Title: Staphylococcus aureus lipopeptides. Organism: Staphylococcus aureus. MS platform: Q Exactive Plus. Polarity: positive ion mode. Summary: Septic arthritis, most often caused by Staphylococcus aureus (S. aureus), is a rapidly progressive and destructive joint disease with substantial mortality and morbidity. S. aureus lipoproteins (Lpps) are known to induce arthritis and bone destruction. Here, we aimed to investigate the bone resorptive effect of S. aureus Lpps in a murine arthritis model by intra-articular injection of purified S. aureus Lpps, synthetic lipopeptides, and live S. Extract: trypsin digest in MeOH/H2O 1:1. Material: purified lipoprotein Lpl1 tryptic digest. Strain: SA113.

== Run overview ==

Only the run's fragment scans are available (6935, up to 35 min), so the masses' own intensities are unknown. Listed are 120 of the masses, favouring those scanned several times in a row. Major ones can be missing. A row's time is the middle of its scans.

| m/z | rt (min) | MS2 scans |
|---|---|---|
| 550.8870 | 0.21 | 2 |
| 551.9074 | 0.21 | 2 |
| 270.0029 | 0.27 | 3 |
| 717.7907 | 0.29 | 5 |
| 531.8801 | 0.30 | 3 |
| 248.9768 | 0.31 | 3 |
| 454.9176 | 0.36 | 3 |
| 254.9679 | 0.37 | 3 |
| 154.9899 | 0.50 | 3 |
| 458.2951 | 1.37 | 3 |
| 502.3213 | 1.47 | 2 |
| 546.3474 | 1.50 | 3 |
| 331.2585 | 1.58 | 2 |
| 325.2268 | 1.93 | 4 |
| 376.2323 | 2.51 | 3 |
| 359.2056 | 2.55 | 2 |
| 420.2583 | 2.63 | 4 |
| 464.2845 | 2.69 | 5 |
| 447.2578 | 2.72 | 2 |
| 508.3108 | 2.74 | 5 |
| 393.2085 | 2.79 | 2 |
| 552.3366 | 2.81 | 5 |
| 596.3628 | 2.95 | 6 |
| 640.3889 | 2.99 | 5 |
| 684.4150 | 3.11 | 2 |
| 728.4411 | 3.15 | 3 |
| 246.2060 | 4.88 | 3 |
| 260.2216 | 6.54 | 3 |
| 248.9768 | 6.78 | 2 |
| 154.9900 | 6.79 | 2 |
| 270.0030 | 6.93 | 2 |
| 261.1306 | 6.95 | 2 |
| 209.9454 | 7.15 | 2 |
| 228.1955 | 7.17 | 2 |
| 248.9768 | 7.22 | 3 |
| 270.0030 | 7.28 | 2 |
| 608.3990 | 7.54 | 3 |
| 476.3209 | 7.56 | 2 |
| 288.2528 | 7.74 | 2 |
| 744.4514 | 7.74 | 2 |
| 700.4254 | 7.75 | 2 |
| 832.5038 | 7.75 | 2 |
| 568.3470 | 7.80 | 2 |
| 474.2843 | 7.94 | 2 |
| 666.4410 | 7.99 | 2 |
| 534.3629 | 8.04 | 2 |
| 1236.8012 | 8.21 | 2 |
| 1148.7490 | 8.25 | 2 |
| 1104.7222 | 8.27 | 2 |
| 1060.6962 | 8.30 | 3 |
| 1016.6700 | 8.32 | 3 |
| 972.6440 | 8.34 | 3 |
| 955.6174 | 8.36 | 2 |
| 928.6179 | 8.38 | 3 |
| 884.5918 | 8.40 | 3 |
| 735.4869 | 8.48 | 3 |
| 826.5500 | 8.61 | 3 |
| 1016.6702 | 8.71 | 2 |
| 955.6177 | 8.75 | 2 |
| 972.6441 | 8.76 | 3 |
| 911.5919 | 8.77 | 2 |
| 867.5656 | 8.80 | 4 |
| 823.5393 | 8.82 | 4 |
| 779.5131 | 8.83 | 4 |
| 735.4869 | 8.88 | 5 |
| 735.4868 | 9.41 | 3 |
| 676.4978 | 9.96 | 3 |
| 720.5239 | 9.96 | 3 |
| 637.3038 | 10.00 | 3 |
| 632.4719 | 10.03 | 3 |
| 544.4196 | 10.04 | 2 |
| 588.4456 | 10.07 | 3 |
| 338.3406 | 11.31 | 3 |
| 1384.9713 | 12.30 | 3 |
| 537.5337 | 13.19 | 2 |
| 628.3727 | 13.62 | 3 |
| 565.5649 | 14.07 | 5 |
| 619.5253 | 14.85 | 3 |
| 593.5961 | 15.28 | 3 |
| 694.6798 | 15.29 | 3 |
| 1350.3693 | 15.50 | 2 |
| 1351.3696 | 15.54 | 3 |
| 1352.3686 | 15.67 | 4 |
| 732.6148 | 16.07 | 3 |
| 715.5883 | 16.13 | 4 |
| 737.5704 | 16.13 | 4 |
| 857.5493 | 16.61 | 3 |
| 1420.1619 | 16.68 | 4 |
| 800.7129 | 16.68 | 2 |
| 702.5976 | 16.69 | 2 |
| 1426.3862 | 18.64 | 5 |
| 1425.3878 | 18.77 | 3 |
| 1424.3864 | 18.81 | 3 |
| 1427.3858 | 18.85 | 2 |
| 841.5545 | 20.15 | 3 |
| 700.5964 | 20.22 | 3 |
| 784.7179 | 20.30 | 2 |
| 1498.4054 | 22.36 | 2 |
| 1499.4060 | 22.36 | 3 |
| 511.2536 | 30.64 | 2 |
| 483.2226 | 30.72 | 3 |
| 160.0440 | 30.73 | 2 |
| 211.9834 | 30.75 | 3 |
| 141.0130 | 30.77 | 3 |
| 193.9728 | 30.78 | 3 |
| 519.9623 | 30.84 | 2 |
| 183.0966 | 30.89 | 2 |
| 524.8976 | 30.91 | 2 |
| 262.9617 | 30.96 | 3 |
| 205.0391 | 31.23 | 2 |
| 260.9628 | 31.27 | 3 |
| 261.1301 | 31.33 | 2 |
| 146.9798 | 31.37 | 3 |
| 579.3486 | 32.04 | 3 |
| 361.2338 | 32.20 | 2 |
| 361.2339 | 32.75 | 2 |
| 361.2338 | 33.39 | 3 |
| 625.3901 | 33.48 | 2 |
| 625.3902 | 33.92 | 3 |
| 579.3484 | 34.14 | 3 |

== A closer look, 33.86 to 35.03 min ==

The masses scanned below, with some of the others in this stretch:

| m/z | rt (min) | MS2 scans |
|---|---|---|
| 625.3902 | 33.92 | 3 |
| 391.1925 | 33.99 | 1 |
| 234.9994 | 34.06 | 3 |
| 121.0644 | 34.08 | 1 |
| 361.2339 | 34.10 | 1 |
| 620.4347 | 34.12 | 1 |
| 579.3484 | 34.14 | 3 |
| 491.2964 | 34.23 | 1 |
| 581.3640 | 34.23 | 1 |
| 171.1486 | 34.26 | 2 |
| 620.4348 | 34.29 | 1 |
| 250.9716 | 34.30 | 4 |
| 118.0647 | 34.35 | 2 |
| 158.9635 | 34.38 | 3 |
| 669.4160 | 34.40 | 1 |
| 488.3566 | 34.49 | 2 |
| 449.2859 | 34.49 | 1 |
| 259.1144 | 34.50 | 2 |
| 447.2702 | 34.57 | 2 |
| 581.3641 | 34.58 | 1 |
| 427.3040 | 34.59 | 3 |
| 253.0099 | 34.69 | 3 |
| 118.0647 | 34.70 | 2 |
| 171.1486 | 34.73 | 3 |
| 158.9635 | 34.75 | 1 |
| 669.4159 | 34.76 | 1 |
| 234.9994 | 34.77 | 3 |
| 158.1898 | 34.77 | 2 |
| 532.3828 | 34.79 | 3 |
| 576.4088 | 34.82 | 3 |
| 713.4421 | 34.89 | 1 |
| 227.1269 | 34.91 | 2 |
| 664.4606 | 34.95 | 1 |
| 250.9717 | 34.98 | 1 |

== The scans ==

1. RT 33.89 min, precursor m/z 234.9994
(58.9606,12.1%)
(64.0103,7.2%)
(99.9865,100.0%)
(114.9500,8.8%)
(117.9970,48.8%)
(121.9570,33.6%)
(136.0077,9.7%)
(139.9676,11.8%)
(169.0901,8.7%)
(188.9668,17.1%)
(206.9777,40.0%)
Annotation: Reads as inorganic or metal-containing ion.

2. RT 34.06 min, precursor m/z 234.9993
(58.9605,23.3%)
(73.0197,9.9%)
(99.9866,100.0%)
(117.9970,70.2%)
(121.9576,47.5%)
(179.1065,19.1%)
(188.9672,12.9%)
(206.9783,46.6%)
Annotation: Reads as inorganic or metal-containing ion. A better scan would help confirm this.

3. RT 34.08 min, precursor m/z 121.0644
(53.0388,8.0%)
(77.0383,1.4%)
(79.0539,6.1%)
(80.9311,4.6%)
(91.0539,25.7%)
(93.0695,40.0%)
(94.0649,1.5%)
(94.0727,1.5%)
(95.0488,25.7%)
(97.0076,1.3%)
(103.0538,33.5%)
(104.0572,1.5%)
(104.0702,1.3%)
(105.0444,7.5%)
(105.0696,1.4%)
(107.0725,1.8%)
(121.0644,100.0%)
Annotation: Composition C8H9O+; not identified further. Class: Benzene and substituted derivatives. Possibly formed in the source.
Peak formulas, by exact mass:
121.0644 precursor
103.0538 C8H7+
95.0488 C6H7O+
93.0695 C7H9+
91.0539 C7H7+
79.0539 C6H7+
53.0388 C4H5+

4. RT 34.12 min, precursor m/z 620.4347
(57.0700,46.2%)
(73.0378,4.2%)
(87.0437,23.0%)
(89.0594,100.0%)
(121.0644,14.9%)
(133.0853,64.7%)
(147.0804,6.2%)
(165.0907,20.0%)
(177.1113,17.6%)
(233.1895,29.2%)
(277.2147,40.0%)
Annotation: Level 3: related to the [M+NH4]+ ion of Nonoxynol-9, CCCCCCCCCc1ccc(OCCOCCOCCOCCOCCOCCOCCOCCOCCO)cc1, with -CH2 (-14.0157 Da). Formula C32H58O10, [M+NH4]+. Most simply one CH2 fewer (demethylated form or lower homolog), position undetermined. The scaffold is a hypothesis.
Peak formulas, by exact mass:
277.2147 C18H29O2+
233.1895 C16H25O+
177.1113 C8H17O4+
165.0907 C10H13O2+
147.0804 C10H11O+
133.0853 C6H13O3+
121.0644 C8H9O+
89.0594 C4H9O2+
87.0437 C4H7O2+
57.0700 C4H9+

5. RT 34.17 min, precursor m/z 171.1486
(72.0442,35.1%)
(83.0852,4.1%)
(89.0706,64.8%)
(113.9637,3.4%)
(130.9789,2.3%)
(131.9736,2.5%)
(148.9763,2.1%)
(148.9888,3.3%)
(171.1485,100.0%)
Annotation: Ion C9H19N2O+, likely [M+H]+ of C9H18N2O; structure open.
Peak formulas, by exact mass:
171.1485 precursor
89.0706 C3H9N2O+
83.0852 C6H11+
72.0442 C3H6NO+
Chance of each structure for C9H18N2O [M+H]+:
3-Cyclohexyl-1,1-dimethylurea, CN(C)C(=O)NC1CCCCC1 14%
none of these 86%

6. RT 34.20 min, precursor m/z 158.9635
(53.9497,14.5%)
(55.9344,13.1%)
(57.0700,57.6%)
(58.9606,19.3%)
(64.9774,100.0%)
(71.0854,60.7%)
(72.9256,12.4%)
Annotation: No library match. Formula: undetermined.

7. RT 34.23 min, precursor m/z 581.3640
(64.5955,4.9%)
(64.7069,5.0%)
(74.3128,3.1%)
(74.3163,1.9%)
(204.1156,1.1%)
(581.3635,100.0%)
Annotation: Composition C30H54NaO9+; not identified further. This ion alone may not settle the call.

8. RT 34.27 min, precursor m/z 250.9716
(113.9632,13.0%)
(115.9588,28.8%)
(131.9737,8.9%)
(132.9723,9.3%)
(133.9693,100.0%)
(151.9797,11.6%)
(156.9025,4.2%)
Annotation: Reads as inorganic or metal-containing ion.

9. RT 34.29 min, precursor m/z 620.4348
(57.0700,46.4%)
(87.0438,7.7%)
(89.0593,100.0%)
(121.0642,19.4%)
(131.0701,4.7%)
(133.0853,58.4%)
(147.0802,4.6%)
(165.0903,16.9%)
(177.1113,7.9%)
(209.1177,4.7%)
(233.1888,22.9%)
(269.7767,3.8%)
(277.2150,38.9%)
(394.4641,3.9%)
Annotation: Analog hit: Nonoxynol-9 | CCCCCCCCCc1ccc(OCCOCCOCCOCCOCCOCCOCCOCCOCCO)cc1 | [M+NH4]+ | delta -14.0157 | -CH2. That gives C32H58O10 ([M+NH4]+). Likely change: one CH2 fewer (demethylated form or lower homolog). The link is tentative.
Peak formulas, by exact mass:
277.2150 C18H29O2+
233.1888 C16H25O+
177.1113 C8H17O4+
165.0903 C10H13O2+
147.0802 C10H11O+
133.0853 C6H13O3+
131.0701 C6H11O3+
121.0642 C8H9O+
89.0593 C4H9O2+
87.0438 C4H7O2+
57.0700 C4H9+

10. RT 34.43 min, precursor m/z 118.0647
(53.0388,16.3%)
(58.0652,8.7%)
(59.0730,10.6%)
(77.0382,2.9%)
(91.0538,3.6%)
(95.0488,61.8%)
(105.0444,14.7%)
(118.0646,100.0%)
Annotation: Ion formula probably C8H8N+.

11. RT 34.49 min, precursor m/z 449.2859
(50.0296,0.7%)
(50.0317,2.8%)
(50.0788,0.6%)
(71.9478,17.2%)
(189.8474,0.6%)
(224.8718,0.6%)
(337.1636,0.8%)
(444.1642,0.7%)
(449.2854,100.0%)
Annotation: Composition C24H42NaO6+; not identified further. This ion alone may not settle the call.

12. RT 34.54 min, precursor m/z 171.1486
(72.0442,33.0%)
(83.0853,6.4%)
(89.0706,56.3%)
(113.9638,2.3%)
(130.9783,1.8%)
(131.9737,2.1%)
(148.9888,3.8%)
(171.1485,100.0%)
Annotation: Ion C9H19N2O+, likely [M+H]+ of C9H18N2O; structure open.
Peak formulas, by exact mass:
171.1485 precursor
89.0706 C3H9N2O+
83.0853 C6H11+
72.0442 C3H6NO+
Chance of each structure for C9H18N2O [M+H]+:
3-Cyclohexyl-1,1-dimethylurea, CN(C)C(=O)NC1CCCCC1 14%
none of these 86%

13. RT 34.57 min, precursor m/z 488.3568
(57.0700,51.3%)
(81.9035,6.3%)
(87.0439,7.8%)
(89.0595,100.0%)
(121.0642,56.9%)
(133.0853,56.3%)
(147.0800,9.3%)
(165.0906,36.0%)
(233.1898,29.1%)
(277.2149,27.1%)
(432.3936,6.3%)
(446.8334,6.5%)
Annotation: [M+NH4]+ of C26H46O7; a weak lead is CC(C)(C)CC(C)(C)c1ccc(OCCOCCOCCOCCOCCOCCO)cc1 or something close to it. Class: Benzene and substituted derivatives.
Peak formulas, by exact mass:
233.1898 C16H25O+
165.0906 C10H13O2+
147.0800 C10H11O+
121.0642 C8H9O+
87.0439 C4H7O2+
57.0700 C4H9+
Chance of each structure for C26H46O7 [M+NH4]+:
CC(C)(C)CC(C)(C)c1ccc(OCCOCCOCCOCCOCCOCCO)cc1 45%
none of these 55%

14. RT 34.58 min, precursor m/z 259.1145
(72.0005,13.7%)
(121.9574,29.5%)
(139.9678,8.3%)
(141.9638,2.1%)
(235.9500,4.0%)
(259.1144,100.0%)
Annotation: Reads as inorganic or metal-containing ion.

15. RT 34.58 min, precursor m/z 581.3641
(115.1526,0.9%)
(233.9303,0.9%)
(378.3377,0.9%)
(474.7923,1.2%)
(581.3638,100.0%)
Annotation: Composition C30H54NaO9+; not identified further. This ion alone may not settle the call.

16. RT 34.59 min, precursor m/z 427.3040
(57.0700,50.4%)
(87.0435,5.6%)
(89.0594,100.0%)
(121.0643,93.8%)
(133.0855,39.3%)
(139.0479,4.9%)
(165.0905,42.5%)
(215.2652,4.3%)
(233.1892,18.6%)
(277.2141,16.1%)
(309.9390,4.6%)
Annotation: [M+H]+ of C24H42O6; a weak lead is CC(C)(C)CC(C)(C)c1ccc(OCCOCCOCCOCCOCCO)cc1 or something close to it. Class: Benzene and substituted derivatives.
Peak formulas, by exact mass:
233.1892 C16H25O+
165.0905 C10H13O2+
121.0643 C8H9O+
87.0435 C4H7O2+
57.0700 C4H9+
Chance of each structure for C24H42O6 [M+H]+:
CC(C)(C)CC(C)(C)c1ccc(OCCOCCOCCOCCOCCO)cc1 39%
none of these 61%

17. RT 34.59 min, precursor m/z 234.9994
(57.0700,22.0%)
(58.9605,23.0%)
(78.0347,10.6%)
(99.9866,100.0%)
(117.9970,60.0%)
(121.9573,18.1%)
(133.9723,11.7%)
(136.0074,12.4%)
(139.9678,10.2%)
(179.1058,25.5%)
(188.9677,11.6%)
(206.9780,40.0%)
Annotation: Reads as inorganic or metal-containing ion.

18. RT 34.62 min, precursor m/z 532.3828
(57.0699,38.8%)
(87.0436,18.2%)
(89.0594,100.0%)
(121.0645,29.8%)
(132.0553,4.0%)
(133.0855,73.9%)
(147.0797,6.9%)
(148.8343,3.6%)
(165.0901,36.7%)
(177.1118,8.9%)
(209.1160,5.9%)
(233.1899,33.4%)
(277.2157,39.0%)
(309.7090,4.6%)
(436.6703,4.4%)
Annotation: [M+NH4]+ of C28H50O8, probably CC(C)(C)CC(C)(C)c1ccc(OCCOCCOCCOCCOCCOCCOCCO)cc1. Class: Benzene and substituted derivatives.
Peak formulas, by exact mass:
277.2157 C18H29O2+
233.1899 C16H25O+
209.1160 C12H17O3+
165.0901 C10H13O2+
147.0797 C10H11O+
121.0645 C8H9O+
87.0436 C4H7O2+
57.0699 C4H9+
Chance of each structure for C28H50O8 [M+NH4]+:
CC(C)(C)CC(C)(C)c1ccc(OCCOCCOCCOCCOCCOCCOCCO)cc1 78%
none of these 22%

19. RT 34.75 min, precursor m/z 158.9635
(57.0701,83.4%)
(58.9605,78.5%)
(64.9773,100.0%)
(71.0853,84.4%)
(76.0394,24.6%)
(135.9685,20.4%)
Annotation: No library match. Formula: undetermined.

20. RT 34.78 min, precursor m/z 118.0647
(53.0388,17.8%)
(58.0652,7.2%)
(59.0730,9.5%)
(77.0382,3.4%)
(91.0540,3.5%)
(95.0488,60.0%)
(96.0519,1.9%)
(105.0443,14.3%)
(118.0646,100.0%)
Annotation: Ion formula probably C8H8N+.

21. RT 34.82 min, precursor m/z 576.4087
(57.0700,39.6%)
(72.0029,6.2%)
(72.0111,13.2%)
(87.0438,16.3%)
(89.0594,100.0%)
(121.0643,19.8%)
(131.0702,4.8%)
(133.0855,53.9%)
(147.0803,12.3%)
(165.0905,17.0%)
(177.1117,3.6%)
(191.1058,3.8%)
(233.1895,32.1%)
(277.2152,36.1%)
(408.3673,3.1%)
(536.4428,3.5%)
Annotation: [M+NH4]+ of C30H54O9; a weak lead is Anapoe-X-114, CC(C)(C)CC(C)(C)c1ccc(OCCOCCOCCOCCOCCOCCOCCOCCO)cc1 or something close to it.
Peak formulas, by exact mass:
277.2152 C18H29O2+
233.1895 C16H25O+
165.0905 C10H13O2+
147.0803 C10H11O+
133.0855 C6H13O3+
131.0702 C6H11O3+
121.0643 C8H9O+
89.0594 C4H9O2+
87.0438 C4H7O2+
57.0700 C4H9+
Chance of each structure for C30H54O9 [M+NH4]+:
Anapoe-X-114, CC(C)(C)CC(C)(C)c1ccc(OCCOCCOCCOCCOCCOCCOCCOCCO)cc1 32%
CCCCCCCCc1ccc(OCCOCCOCCOCCOCCOCCOCCOCCO)cc1 11%
none of these 57%

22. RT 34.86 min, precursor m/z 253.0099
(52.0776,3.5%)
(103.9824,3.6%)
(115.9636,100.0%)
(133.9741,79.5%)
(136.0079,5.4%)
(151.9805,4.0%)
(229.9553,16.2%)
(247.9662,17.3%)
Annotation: Reads as inorganic or metal-containing ion.

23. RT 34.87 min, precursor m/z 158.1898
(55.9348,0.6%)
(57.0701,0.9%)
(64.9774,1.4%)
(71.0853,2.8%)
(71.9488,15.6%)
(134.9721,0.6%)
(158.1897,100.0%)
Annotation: Ion formula probably C10H24N+.

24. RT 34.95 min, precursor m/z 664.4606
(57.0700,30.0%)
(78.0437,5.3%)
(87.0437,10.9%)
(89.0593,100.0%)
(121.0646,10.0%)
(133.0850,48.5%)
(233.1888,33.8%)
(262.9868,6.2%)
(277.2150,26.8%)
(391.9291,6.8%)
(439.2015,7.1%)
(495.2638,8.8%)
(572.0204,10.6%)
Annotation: Tentatively Oxtoxynol-10, CC(C)(C)CC(C)(C)c1ccc(OCCOCCOCCOCCOCCOCCOCCOCCOCCOCCO)cc1 (C34H62O11, [M+NH4]+). Class: Benzene and substituted derivatives.
Peak formulas, by exact mass:
277.2150 C18H29O2+
233.1888 C16H25O+
133.0850 C6H13O3+
121.0646 C8H9O+
89.0593 C4H9O2+
87.0437 C4H7O2+
57.0700 C4H9+
Chance of each structure for C34H62O11 [M+NH4]+:
Oxtoxynol-10, CC(C)(C)CC(C)(C)c1ccc(OCCOCCOCCOCCOCCOCCOCCOCCOCCOCCO)cc1 54%
none of these 46%

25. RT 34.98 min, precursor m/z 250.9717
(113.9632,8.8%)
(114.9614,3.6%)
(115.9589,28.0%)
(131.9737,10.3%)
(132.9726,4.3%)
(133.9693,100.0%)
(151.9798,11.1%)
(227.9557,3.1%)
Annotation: Reads as inorganic or metal-containing ion.

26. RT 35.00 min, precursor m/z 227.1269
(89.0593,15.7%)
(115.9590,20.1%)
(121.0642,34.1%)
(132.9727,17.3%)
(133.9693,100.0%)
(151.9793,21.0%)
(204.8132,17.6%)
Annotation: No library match. Formula: undetermined. Low-mass fragments fit 121.0642 C8H9O+, 89.0593 C4H9O2+. Commonly read as 89.0593 (polyethylene glycol unit), though other structures fit.

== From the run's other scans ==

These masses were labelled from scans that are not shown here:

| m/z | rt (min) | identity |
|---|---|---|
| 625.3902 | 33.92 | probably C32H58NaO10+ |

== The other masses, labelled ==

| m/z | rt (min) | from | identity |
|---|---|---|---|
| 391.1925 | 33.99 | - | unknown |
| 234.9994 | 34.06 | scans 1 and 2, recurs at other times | probably an inorganic or metal-containing ion (perhaps background, or a peak's tail) |
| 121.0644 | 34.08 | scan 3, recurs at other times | C8H9O+ (perhaps background, or a peak's tail) |
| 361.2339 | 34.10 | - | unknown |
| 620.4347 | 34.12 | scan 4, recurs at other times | probably C32H58O10 [M+NH4]+ (perhaps background, or a peak's tail) |
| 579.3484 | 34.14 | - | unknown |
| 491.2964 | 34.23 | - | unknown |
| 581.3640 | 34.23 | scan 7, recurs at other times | probably C30H54NaO9+ (perhaps background, or a peak's tail) |
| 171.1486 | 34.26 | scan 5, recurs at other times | probably C9H18N2O [M+H]+ (perhaps background, or a peak's tail) |
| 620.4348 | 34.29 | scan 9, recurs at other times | probably C32H58O10 [M+NH4]+ (perhaps background, or a peak's tail) |
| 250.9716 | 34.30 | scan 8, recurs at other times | probably an inorganic or metal-containing ion (perhaps background, or a peak's tail) |
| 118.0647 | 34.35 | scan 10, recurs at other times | tentatively C8H8N+ (perhaps background, or a peak's tail) |
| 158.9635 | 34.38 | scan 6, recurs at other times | unknown (perhaps background, or a peak's tail) |
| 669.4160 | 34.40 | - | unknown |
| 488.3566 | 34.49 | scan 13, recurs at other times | tentatively CC(C)(C)CC(C)(C)c1ccc(OCCOCCOCCOCCOCCOCCO)cc1 or an isomer, C26H46O7 [M+NH4]+, usually a lab contaminant (perhaps background, or a peak's tail) |
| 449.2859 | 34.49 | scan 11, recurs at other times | probably C24H42NaO6+ (perhaps background, or a peak's tail) |
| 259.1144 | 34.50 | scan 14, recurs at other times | probably an inorganic or metal-containing ion (perhaps background, or a peak's tail) |
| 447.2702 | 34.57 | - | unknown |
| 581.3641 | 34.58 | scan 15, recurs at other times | probably C30H54NaO9+ (perhaps background, or a peak's tail) |
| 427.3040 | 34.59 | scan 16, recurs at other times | tentatively CC(C)(C)CC(C)(C)c1ccc(OCCOCCOCCOCCOCCO)cc1 or an isomer, C24H42O6 [M+H]+, usually a lab contaminant (perhaps background, or a peak's tail) |
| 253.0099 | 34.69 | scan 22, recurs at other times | probably an inorganic or metal-containing ion (perhaps background, or a peak's tail) |
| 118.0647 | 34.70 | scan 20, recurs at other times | tentatively C8H8N+ (perhaps background, or a peak's tail) |
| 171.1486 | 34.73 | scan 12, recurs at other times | probably C9H18N2O [M+H]+ (perhaps background, or a peak's tail) |
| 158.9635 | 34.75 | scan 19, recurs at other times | unknown (perhaps background, or a peak's tail) |
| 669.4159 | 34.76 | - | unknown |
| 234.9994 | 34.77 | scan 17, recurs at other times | probably an inorganic or metal-containing ion (perhaps background, or a peak's tail) |
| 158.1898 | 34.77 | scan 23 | tentatively C10H24N+ |
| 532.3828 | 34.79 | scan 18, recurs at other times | likely CC(C)(C)CC(C)(C)c1ccc(OCCOCCOCCOCCOCCOCCOCCO)cc1, C28H50O8 [M+NH4]+, usually a lab contaminant (perhaps background, or a peak's tail) |
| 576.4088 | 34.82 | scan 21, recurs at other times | tentatively Anapoe-X-114 or an isomer, C30H54O9 [M+NH4]+, usually a lab contaminant (perhaps background, or a peak's tail) |
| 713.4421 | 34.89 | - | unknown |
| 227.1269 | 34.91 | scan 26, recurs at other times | unknown (perhaps background, or a peak's tail) |
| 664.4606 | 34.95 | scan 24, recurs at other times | tentatively Oxtoxynol-10, C34H62O11 [M+NH4]+, usually a lab contaminant (perhaps background, or a peak's tail) |
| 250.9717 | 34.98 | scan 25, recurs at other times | probably an inorganic or metal-containing ion (perhaps background, or a peak's tail) |